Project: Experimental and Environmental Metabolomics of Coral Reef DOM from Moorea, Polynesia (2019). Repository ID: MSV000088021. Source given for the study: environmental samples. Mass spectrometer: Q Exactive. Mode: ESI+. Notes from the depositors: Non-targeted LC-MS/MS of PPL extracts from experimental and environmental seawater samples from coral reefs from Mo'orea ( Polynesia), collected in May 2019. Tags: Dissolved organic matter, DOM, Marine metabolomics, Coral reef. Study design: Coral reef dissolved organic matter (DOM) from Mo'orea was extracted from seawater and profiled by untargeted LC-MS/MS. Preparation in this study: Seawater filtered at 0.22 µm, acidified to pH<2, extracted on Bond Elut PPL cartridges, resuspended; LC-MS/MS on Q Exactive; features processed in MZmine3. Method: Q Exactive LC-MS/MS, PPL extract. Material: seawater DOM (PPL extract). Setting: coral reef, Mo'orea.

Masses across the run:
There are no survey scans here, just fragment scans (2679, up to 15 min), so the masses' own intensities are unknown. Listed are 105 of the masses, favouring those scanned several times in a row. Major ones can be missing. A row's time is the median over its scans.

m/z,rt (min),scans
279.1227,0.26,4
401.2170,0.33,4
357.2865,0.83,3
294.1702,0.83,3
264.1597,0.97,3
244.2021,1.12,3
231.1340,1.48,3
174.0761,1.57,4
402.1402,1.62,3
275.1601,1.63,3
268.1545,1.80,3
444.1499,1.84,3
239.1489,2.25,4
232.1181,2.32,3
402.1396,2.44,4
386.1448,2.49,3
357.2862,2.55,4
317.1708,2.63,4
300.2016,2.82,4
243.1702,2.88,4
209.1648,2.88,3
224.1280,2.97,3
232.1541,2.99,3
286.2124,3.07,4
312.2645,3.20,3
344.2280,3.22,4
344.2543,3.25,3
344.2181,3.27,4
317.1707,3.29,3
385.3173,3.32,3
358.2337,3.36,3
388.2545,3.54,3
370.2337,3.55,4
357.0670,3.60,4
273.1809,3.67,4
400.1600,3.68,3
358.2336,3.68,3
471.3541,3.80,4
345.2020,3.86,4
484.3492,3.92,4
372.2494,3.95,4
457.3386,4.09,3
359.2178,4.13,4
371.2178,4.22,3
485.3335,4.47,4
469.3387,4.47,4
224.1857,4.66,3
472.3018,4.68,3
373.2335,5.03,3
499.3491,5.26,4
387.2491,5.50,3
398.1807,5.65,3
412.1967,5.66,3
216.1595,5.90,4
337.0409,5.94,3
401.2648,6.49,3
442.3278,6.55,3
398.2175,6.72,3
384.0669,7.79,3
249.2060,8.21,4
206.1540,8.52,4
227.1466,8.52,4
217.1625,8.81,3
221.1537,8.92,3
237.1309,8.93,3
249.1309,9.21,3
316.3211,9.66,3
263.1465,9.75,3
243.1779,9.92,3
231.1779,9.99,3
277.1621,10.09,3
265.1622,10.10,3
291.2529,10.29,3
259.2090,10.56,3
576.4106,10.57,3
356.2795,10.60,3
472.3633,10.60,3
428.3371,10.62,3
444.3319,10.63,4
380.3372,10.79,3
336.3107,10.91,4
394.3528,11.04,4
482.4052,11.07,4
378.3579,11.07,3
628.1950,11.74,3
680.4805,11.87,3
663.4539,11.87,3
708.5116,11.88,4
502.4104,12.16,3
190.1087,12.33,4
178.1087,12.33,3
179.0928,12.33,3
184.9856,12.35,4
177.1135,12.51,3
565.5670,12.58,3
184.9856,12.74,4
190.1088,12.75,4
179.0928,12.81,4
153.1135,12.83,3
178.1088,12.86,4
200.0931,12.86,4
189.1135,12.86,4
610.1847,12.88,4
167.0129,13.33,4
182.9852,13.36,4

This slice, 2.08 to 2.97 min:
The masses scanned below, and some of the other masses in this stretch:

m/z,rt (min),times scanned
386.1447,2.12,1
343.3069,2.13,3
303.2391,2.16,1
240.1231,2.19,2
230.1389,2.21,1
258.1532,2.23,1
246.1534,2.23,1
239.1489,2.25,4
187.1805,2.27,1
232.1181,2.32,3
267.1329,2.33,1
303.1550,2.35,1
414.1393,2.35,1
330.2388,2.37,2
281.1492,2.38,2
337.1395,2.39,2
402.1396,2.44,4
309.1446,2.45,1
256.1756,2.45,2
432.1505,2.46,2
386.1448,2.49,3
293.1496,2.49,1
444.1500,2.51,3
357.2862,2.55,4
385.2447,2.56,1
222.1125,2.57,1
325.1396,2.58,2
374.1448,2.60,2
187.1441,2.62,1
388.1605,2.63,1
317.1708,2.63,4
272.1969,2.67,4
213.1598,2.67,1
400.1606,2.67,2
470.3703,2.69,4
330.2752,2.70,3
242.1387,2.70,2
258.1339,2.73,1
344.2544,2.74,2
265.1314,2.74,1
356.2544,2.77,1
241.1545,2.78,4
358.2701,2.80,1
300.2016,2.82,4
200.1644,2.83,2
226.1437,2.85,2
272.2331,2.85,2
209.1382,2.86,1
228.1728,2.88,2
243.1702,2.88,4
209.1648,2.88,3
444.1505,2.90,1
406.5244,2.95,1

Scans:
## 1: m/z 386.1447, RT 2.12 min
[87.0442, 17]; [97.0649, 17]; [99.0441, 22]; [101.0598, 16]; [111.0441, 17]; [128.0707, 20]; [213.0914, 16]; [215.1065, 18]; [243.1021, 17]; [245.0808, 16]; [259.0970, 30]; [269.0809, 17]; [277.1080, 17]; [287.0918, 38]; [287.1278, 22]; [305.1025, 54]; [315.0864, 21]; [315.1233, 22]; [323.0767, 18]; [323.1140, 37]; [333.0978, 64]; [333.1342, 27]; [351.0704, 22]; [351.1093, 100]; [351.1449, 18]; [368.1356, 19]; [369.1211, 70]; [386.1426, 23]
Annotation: Ion C17H24NO9+, likely [M+NH4]+ of C17H20O9; structure open.
Assigned peaks:
  87.0442 C4H7O2+
  97.0649 C6H9O+
  99.0441 C5H7O2+
  101.0598 C5H9O2+
  111.0441 C6H7O2+
  213.0914 C14H13O2+
  215.1065 C14H15O2+
  243.1021 C15H15O3+
  245.0808 C14H13O4+
  259.0970 C15H15O4+
  269.0809 C16H13O4+
  277.1080 C15H17O5+
  287.0918 C16H15O5+
  305.1025 C16H17O6+
  315.0864 C17H15O6+
  323.0767 C15H15O8+
  333.0978 C17H17O7+
  386.1426 C17H24NO9+ (precursor)

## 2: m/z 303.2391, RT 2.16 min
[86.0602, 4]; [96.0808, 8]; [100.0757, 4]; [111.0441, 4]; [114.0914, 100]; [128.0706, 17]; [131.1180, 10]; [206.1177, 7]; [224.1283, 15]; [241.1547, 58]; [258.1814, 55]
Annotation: Mass differences fit C2H7N to 258.1814. Ranked ion formulas (unconfirmed): C14H31N4O3+, score 0.52. If right, neutral C14H30N4O3, [M+H]+. Under C14H31N4O3+: assigned ions: 258.1814 C12H24N3O3+, 131.1180 C6H15N2O+, 128.0706 C6H10NO2+, 114.0914 C6H12NO+, 111.0441 C6H7O2+, 100.0757 C5H10NO+, 96.0808 C6H10N+, 86.0602 C4H8NO+.

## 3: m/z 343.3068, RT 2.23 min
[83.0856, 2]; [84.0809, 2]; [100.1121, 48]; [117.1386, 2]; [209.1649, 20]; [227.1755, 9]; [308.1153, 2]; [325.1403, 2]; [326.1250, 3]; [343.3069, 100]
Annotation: [M+H]+ of C18H38N4O2; best candidate, uncertain: N,N'-bis(6-aminohexyl)hexanediamide, NCCCCCCNC(=O)CCCCC(=O)NCCCCCCN.
Assigned peaks:
  100.1121 C6H14N+
  227.1755 C12H23N2O2+
  343.3069 C18H39N4O2+ (precursor)
Ranked candidates for C18H38N4O2 [M+H]+:
  N,N'-bis(6-aminohexyl)hexanediamide, NCCCCCCNC(=O)CCCCC(=O)NCCCCCCN: 0.56
  something else: 0.44

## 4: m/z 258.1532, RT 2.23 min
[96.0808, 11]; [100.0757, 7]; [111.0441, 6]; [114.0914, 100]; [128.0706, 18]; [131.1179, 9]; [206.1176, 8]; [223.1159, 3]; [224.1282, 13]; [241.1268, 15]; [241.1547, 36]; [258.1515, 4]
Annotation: Ion formula probably C12H21N2O4+. The selected precursor is its M+1 isotope peak.

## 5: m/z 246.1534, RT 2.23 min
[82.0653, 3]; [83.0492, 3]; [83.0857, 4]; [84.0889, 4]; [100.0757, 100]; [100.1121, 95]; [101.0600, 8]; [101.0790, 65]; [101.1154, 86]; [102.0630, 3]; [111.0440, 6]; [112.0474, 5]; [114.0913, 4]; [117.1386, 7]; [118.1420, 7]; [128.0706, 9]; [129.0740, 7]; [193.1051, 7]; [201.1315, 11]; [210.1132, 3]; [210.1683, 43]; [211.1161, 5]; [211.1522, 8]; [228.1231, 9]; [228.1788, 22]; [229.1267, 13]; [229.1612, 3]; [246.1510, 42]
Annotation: Mass differences fit NH3 to 229.1267, CH3NO to 201.1315. Low-mass fragments fit 128.0706 C6H10NO2+, 101.0600 C5H9O2+, 100.1121 C6H14N+, 100.0757 C5H10NO+.

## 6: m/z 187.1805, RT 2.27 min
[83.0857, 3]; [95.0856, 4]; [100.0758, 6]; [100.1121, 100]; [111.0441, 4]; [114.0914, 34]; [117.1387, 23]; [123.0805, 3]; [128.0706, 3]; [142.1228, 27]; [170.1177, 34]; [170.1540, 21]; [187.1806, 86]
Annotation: Ion formula probably C10H23N2O+. This ion alone may not settle the call.
Assigned peaks:
  100.0758 C5H10NO+
  100.1121 C6H14N+
  114.0914 C6H12NO+
  117.1387 C6H17N2+
  142.1228 C8H16NO+
  170.1540 C10H20NO+
  187.1806 C10H23N2O+ (precursor)

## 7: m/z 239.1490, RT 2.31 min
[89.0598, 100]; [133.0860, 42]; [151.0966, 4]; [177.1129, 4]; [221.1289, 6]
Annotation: [M+H]+ of C10H22O6, probably pentaethylene glycol, OCCOCCOCCOCCOCCO. Class: Organooxygen compounds.
Assigned peaks:
  89.0598 C4H9O2+ (*CCOCCO)
  133.0860 C6H13O3+ (*CCOCCOCCO)
  177.1129 C8H17O4+ (*CCOCCOCCOCCO)
Ranked candidates for C10H22O6 [M+H]+:
  pentaethylene glycol, OCCOCCOCCOCCOCCO: 0.89
  something else: 0.11

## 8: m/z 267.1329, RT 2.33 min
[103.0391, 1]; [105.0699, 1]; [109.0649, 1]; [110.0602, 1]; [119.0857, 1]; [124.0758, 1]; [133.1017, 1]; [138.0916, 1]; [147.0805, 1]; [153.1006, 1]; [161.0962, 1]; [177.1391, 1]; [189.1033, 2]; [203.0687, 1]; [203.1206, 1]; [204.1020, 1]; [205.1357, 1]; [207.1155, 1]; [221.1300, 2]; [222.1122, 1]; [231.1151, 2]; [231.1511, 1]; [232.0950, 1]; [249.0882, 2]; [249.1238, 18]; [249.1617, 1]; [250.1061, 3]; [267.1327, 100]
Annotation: Mass differences fit NH3 to 250.1061. Low-mass fragments fit 103.0391 C4H7O3+.

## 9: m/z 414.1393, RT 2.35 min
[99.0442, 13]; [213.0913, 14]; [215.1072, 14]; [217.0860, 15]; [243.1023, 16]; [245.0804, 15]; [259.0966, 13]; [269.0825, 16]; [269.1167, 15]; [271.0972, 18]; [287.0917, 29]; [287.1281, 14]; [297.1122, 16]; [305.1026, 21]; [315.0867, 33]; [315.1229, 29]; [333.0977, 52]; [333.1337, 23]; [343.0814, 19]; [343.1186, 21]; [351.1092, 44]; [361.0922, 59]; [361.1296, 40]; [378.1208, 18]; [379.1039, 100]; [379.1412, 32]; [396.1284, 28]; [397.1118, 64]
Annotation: Composition C18H24NO10+; not identified further.
Assigned peaks:
  99.0442 C5H7O2+
  213.0913 C14H13O2+
  215.1072 C14H15O2+
  217.0860 C13H13O3+
  243.1023 C15H15O3+
  245.0804 C14H13O4+
  259.0966 C15H15O4+
  269.1167 C17H17O3+
  271.0972 C16H15O4+
  287.0917 C16H15O5+
  287.1281 C17H19O4+
  305.1026 C16H17O6+
  315.0867 C17H15O6+
  333.0977 C17H17O7+
  343.0814 C18H15O7+
  361.0922 C18H17O8+
  396.1284 C18H22NO9+

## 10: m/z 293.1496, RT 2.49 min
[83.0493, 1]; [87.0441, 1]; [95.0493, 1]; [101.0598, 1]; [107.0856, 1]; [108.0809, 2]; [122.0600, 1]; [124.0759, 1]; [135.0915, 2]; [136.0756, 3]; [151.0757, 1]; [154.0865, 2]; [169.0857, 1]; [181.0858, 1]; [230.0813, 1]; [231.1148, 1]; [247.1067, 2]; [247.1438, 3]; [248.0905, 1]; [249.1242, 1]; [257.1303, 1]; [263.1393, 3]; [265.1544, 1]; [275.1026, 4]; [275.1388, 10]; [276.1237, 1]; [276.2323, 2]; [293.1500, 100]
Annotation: Ion formula probably C15H21N2O4+.
Assigned peaks:
  83.0493 C5H7O+
  87.0441 C4H7O2+
  95.0493 C6H7O+
  101.0598 C5H9O2+
  107.0856 C8H11+
  108.0809 C7H10N+
  122.0600 C7H8NO+
  124.0759 C7H10NO+
  135.0915 C8H11N2+
  136.0756 C8H10NO+
  151.0757 C9H11O2+
  154.0865 C8H12NO2+
  169.0857 C9H13O3+
  181.0858 C10H13O3+
  230.0813 C13H12NO3+
  247.1438 C14H19N2O2+
  249.1242 C13H17N2O3+
  263.1393 C14H19N2O3+
  265.1544 C14H21N2O3+
  275.1388 C15H19N2O3+
  276.1237 C15H18NO4+
  293.1500 C15H21N2O4+ (precursor)

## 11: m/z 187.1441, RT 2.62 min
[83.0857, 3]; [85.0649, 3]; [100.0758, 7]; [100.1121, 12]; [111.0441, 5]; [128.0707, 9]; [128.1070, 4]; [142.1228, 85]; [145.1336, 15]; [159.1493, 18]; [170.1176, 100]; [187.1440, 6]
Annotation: [M+H]+ of C9H18N2O2; best candidate, uncertain: N'-propylhexanediamide, CCCNC(=O)CCCCC(N)=O. Class: Fatty Acyls.
Assigned peaks:
  100.0758 C5H10NO+
  100.1121 C6H14N+
  128.0707 C6H10NO2+
  128.1070 C7H14NO+
  142.1228 C8H16NO+
  145.1336 C7H17N2O+
  159.1493 C8H19N2O+
  170.1176 C9H16NO2+
  187.1440 C9H19N2O2+ (precursor)
Ranked candidates for C9H18N2O2 [M+H]+:
  N'-propylhexanediamide, CCCNC(=O)CCCCC(N)=O: 0.55
  something else: 0.45

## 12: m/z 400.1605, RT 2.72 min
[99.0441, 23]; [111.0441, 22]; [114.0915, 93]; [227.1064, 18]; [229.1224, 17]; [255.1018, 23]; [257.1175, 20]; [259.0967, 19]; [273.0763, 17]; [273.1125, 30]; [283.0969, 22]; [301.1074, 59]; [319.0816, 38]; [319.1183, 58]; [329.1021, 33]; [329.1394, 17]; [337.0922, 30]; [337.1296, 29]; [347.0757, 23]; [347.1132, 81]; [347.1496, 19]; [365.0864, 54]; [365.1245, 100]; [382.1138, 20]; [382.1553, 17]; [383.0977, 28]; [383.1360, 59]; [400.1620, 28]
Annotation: Composition C18H26NO9+; not identified further.
Assigned peaks:
  99.0441 C5H7O2+
  111.0441 C6H7O2+
  227.1064 C15H15O2+
  229.1224 C15H17O2+
  255.1018 C16H15O3+
  257.1175 C16H17O3+
  259.0967 C15H15O4+
  273.0763 C15H13O5+
  273.1125 C16H17O4+
  283.0969 C17H15O4+
  301.1074 C17H17O5+
  319.0816 C16H15O7+
  319.1183 C17H19O6+
  329.1021 C18H17O6+
  337.0922 C16H17O8+
  347.1132 C18H19O7+
  400.1620 C18H26NO9+ (precursor)

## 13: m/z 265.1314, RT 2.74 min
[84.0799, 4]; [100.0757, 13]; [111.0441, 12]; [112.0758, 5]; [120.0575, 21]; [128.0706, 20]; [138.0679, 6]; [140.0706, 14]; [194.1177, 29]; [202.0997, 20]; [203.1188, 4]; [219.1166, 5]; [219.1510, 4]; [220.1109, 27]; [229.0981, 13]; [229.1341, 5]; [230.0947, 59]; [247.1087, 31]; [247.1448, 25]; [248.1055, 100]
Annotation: Mass differences fit NH3 to 248.1055, H2O + NH3 to 230.0947, CH3NO to 220.1109. Low-mass fragments fit 140.0706 C7H10NO2+, 128.0706 C6H10NO2+, 112.0758 C6H10NO+, 100.0757 C5H10NO+.

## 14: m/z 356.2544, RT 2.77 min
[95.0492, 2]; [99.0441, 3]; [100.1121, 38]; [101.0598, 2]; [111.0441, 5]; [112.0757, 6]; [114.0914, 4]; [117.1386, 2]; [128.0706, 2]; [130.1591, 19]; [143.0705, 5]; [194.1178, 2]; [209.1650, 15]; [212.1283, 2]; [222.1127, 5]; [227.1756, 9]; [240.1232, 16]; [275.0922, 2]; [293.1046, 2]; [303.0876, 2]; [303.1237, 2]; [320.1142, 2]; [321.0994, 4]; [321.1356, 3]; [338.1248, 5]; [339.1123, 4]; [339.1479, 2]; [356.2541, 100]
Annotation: Ion formula probably C18H34N3O4+.
Assigned peaks:
  95.0492 C6H7O+
  99.0441 C5H7O2+
  100.1121 C6H14N+
  101.0598 C5H9O2+
  111.0441 C6H7O2+
  112.0757 C6H10NO+
  114.0914 C6H12NO+
  117.1386 C6H17N2+
  128.0706 C6H10NO2+
  130.1591 C8H20N+
  143.0705 C7H11O3+
  194.1178 C11H16NO2+
  209.1650 C12H21N2O+
  212.1283 C11H18NO3+
  227.1756 C12H23N2O2+
  240.1232 C12H18NO4+
  356.2541 C18H34N3O4+ (precursor)

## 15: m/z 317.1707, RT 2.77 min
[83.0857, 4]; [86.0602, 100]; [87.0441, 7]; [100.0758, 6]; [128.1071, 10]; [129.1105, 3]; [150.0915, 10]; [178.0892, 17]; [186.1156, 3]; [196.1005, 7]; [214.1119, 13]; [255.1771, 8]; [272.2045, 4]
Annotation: Ion C14H25N2O6+, likely [M+H]+ of C14H24N2O6; structure open. Class: Carboxylic acids and derivatives.
Assigned peaks:
  83.0857 C6H11+
  86.0602 C4H8NO+
  87.0441 C4H7O2+
  100.0758 C5H10NO+
  128.1071 C7H14NO+
  150.0915 C9H12NO+
Ranked candidates for C14H24N2O6 [M+H]+:
  4-{5-[(3-carboxypropyl)carbamoyl]pentanamido}butanoic acid, O=C(O)CCCNC(=O)CCCCC(=O)NCCCC(=O)O: 0.52
  something else: 0.48

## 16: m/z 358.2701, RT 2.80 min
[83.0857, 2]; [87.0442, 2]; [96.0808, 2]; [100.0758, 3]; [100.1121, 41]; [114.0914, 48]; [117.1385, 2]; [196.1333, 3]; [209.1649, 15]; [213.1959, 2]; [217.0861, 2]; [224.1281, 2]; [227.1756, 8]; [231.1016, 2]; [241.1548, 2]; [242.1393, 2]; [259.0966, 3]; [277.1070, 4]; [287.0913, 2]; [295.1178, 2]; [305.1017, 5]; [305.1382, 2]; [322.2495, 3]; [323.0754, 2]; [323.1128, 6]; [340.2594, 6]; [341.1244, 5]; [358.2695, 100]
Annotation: Ion C18H36N3O4+, likely [M+H]+ of C18H35N3O4; structure open. Class: Fatty Acyls.
Assigned peaks:
  96.0808 C6H10N+
  100.0758 C5H10NO+
  100.1121 C6H14N+
  114.0914 C6H12NO+
  117.1385 C6H17N2+
  196.1333 C11H18NO2+
  209.1649 C12H21N2O+
  213.1959 C12H25N2O+
  227.1756 C12H23N2O2+
  241.1548 C12H21N2O3+
  242.1393 C12H20NO4+
  322.2495 C18H32N3O2+
  340.2594 C18H34N3O3+
  358.2695 C18H36N3O4+ (precursor)
Ranked candidates for C18H35N3O4 [M+H]+:
  6-[6-(6-aminohexanoylamino)hexanoylamino]hexanoic acid, NCCCCCC(=O)NCCCCCC(=O)NCCCCCC(=O)O: 0.06
  NCCCCCCNC(=O)CCCCC(=O)NCCCCCC(=O)O (in silico): 0.05
  something else: 0.89

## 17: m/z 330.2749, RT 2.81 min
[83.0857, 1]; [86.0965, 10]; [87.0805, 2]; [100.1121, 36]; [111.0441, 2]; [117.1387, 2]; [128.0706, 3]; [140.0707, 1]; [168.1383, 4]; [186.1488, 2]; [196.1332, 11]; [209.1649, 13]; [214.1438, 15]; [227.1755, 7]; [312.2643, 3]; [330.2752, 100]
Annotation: Ion C17H36N3O3+, likely [M+H]+ of C17H35N3O3; structure open.
Assigned peaks:
  86.0965 C5H12N+
  87.0805 C5H11O+
  100.1121 C6H14N+
  111.0441 C6H7O2+
  117.1387 C6H17N2+
  128.0706 C6H10NO2+
  168.1383 C10H18NO+
  186.1488 C10H20NO2+
  214.1438 C11H20NO3+
  227.1755 C12H23N2O2+
  312.2643 C17H34N3O2+
  330.2752 C17H36N3O3+ (precursor)

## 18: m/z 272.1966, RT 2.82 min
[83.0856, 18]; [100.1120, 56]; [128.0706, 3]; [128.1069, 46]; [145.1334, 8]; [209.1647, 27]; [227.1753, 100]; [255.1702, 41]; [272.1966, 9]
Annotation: Ion formula probably C13H26N3O3+.
Assigned peaks:
  83.0856 C6H11+
  100.1120 C6H14N+
  128.1069 C7H14NO+
  145.1334 C7H17N2O+
  209.1647 C12H21N2O+
  227.1753 C12H23N2O2+
  255.1702 C13H23N2O3+
  272.1966 C13H26N3O3+ (precursor)

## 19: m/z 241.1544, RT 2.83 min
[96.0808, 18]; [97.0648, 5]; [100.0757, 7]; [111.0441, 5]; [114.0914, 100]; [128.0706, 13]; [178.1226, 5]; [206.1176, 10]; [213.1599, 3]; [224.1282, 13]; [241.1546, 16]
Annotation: Composition C12H21N2O3+; not identified further.
Assigned peaks:
  96.0808 C6H10N+
  97.0648 C6H9O+
  100.0757 C5H10NO+
  111.0441 C6H7O2+
  114.0914 C6H12NO+
  128.0706 C6H10NO2+
  178.1226 C11H16NO+
  206.1176 C12H16NO2+
  224.1282 C12H18NO3+
  241.1546 C12H21N2O3+ (precursor)

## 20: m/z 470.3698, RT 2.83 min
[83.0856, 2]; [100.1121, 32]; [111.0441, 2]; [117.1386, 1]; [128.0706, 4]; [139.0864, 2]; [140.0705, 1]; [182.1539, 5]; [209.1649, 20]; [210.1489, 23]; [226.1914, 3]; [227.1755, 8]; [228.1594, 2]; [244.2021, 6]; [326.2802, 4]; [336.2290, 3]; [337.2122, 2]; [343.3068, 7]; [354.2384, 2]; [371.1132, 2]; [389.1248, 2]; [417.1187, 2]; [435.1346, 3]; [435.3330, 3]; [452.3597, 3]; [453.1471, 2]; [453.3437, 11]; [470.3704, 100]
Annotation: Ion C24H48N5O4+, likely [M+H]+ of C24H47N5O4; structure open.
Assigned peaks:
  83.0856 C6H11+
  100.1121 C6H14N+
  111.0441 C6H7O2+
  128.0706 C6H10NO2+
  139.0864 C7H11N2O+
  140.0705 C7H10NO2+
  182.1539 C11H20NO+
  209.1649 C12H21N2O+
  210.1489 C12H20NO2+
  226.1914 C12H24N3O+
  227.1755 C12H23N2O2+
  228.1594 C12H22NO3+
  244.2021 C12H26N3O2+
  326.2802 C18H36N3O2+
  343.3068 C18H39N4O2+
  354.2384 C18H32N3O4+
  435.3330 C24H43N4O3+
  452.3597 C24H46N5O3+
  453.3437 C24H45N4O4+
  470.3704 C24H48N5O4+ (precursor)

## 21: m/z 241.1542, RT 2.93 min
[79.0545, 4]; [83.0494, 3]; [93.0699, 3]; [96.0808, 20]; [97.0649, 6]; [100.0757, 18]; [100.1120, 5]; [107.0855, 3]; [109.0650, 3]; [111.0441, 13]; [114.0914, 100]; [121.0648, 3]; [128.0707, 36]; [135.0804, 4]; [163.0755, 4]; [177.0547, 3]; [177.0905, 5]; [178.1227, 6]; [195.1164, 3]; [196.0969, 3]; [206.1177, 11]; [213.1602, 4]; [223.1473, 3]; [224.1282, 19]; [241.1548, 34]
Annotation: Composition C12H21N2O3+; not identified further.
Assigned peaks:
  79.0545 C6H7+
  96.0808 C6H10N+
  97.0649 C6H9O+
  100.0757 C5H10NO+
  100.1120 C6H14N+
  111.0441 C6H7O2+
  114.0914 C6H12NO+
  128.0707 C6H10NO2+
  135.0804 C9H11O+
  177.0905 C11H13O2+
  178.1227 C11H16NO+
  206.1177 C12H16NO2+
  224.1282 C12H18NO3+
  241.1548 C12H21N2O3+ (precursor)

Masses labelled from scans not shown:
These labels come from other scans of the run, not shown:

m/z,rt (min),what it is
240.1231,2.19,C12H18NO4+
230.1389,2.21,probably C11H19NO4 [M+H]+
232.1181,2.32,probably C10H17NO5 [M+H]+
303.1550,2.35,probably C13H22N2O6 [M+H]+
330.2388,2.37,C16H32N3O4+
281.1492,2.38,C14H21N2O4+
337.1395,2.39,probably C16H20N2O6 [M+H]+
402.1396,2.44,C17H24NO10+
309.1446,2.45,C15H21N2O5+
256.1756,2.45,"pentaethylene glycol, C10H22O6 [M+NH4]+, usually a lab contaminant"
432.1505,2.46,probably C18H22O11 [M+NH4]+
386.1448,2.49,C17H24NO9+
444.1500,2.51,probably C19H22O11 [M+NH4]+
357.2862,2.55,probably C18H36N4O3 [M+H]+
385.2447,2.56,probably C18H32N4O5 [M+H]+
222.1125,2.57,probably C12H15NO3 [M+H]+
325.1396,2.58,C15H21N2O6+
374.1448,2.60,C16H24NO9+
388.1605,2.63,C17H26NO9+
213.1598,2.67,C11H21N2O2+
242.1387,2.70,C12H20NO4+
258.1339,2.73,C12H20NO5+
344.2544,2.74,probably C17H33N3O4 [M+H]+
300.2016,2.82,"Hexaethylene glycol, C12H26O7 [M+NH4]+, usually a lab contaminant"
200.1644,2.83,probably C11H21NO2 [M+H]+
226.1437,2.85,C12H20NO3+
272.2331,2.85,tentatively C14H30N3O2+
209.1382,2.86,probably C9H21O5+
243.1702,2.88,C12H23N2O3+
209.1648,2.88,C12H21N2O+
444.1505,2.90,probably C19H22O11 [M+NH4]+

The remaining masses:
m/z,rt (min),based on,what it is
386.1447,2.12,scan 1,probably C17H20O9 [M+NH4]+
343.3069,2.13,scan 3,"tentatively N,N'-bis(6-aminohexyl)hexanediamide, C18H38N4O2 [M+H]+, usually a lab contaminant"
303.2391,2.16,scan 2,unknown
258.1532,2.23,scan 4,perhaps an isotope peak of C12H21N2O4+
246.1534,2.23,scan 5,unknown
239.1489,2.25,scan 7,"likely pentaethylene glycol, C10H22O6 [M+H]+, usually a lab contaminant"
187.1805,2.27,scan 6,tentatively C10H23N2O+
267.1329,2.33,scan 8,unknown
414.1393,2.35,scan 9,C18H24NO10+
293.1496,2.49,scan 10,tentatively C15H21N2O4+
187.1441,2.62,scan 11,"tentatively N'-propylhexanediamide, C9H18N2O2 [M+H]+, usually a lab contaminant"
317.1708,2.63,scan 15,probably C14H24N2O6 [M+H]+
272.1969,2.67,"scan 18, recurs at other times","tentatively C13H26N3O3+ (perhaps background, or a peak's tail)"
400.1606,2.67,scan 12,C18H26NO9+
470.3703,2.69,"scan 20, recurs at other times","probably C24H47N5O4 [M+H]+ (perhaps background, or a peak's tail)"
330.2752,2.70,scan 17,probably C17H35N3O3 [M+H]+
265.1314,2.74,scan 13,unknown
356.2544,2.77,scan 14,tentatively C18H34N3O4+
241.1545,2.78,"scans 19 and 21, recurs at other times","C12H21N2O3+ (perhaps background, or a peak's tail)"
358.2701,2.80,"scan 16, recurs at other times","probably C18H35N3O4 [M+H]+ (perhaps background, or a peak's tail)"
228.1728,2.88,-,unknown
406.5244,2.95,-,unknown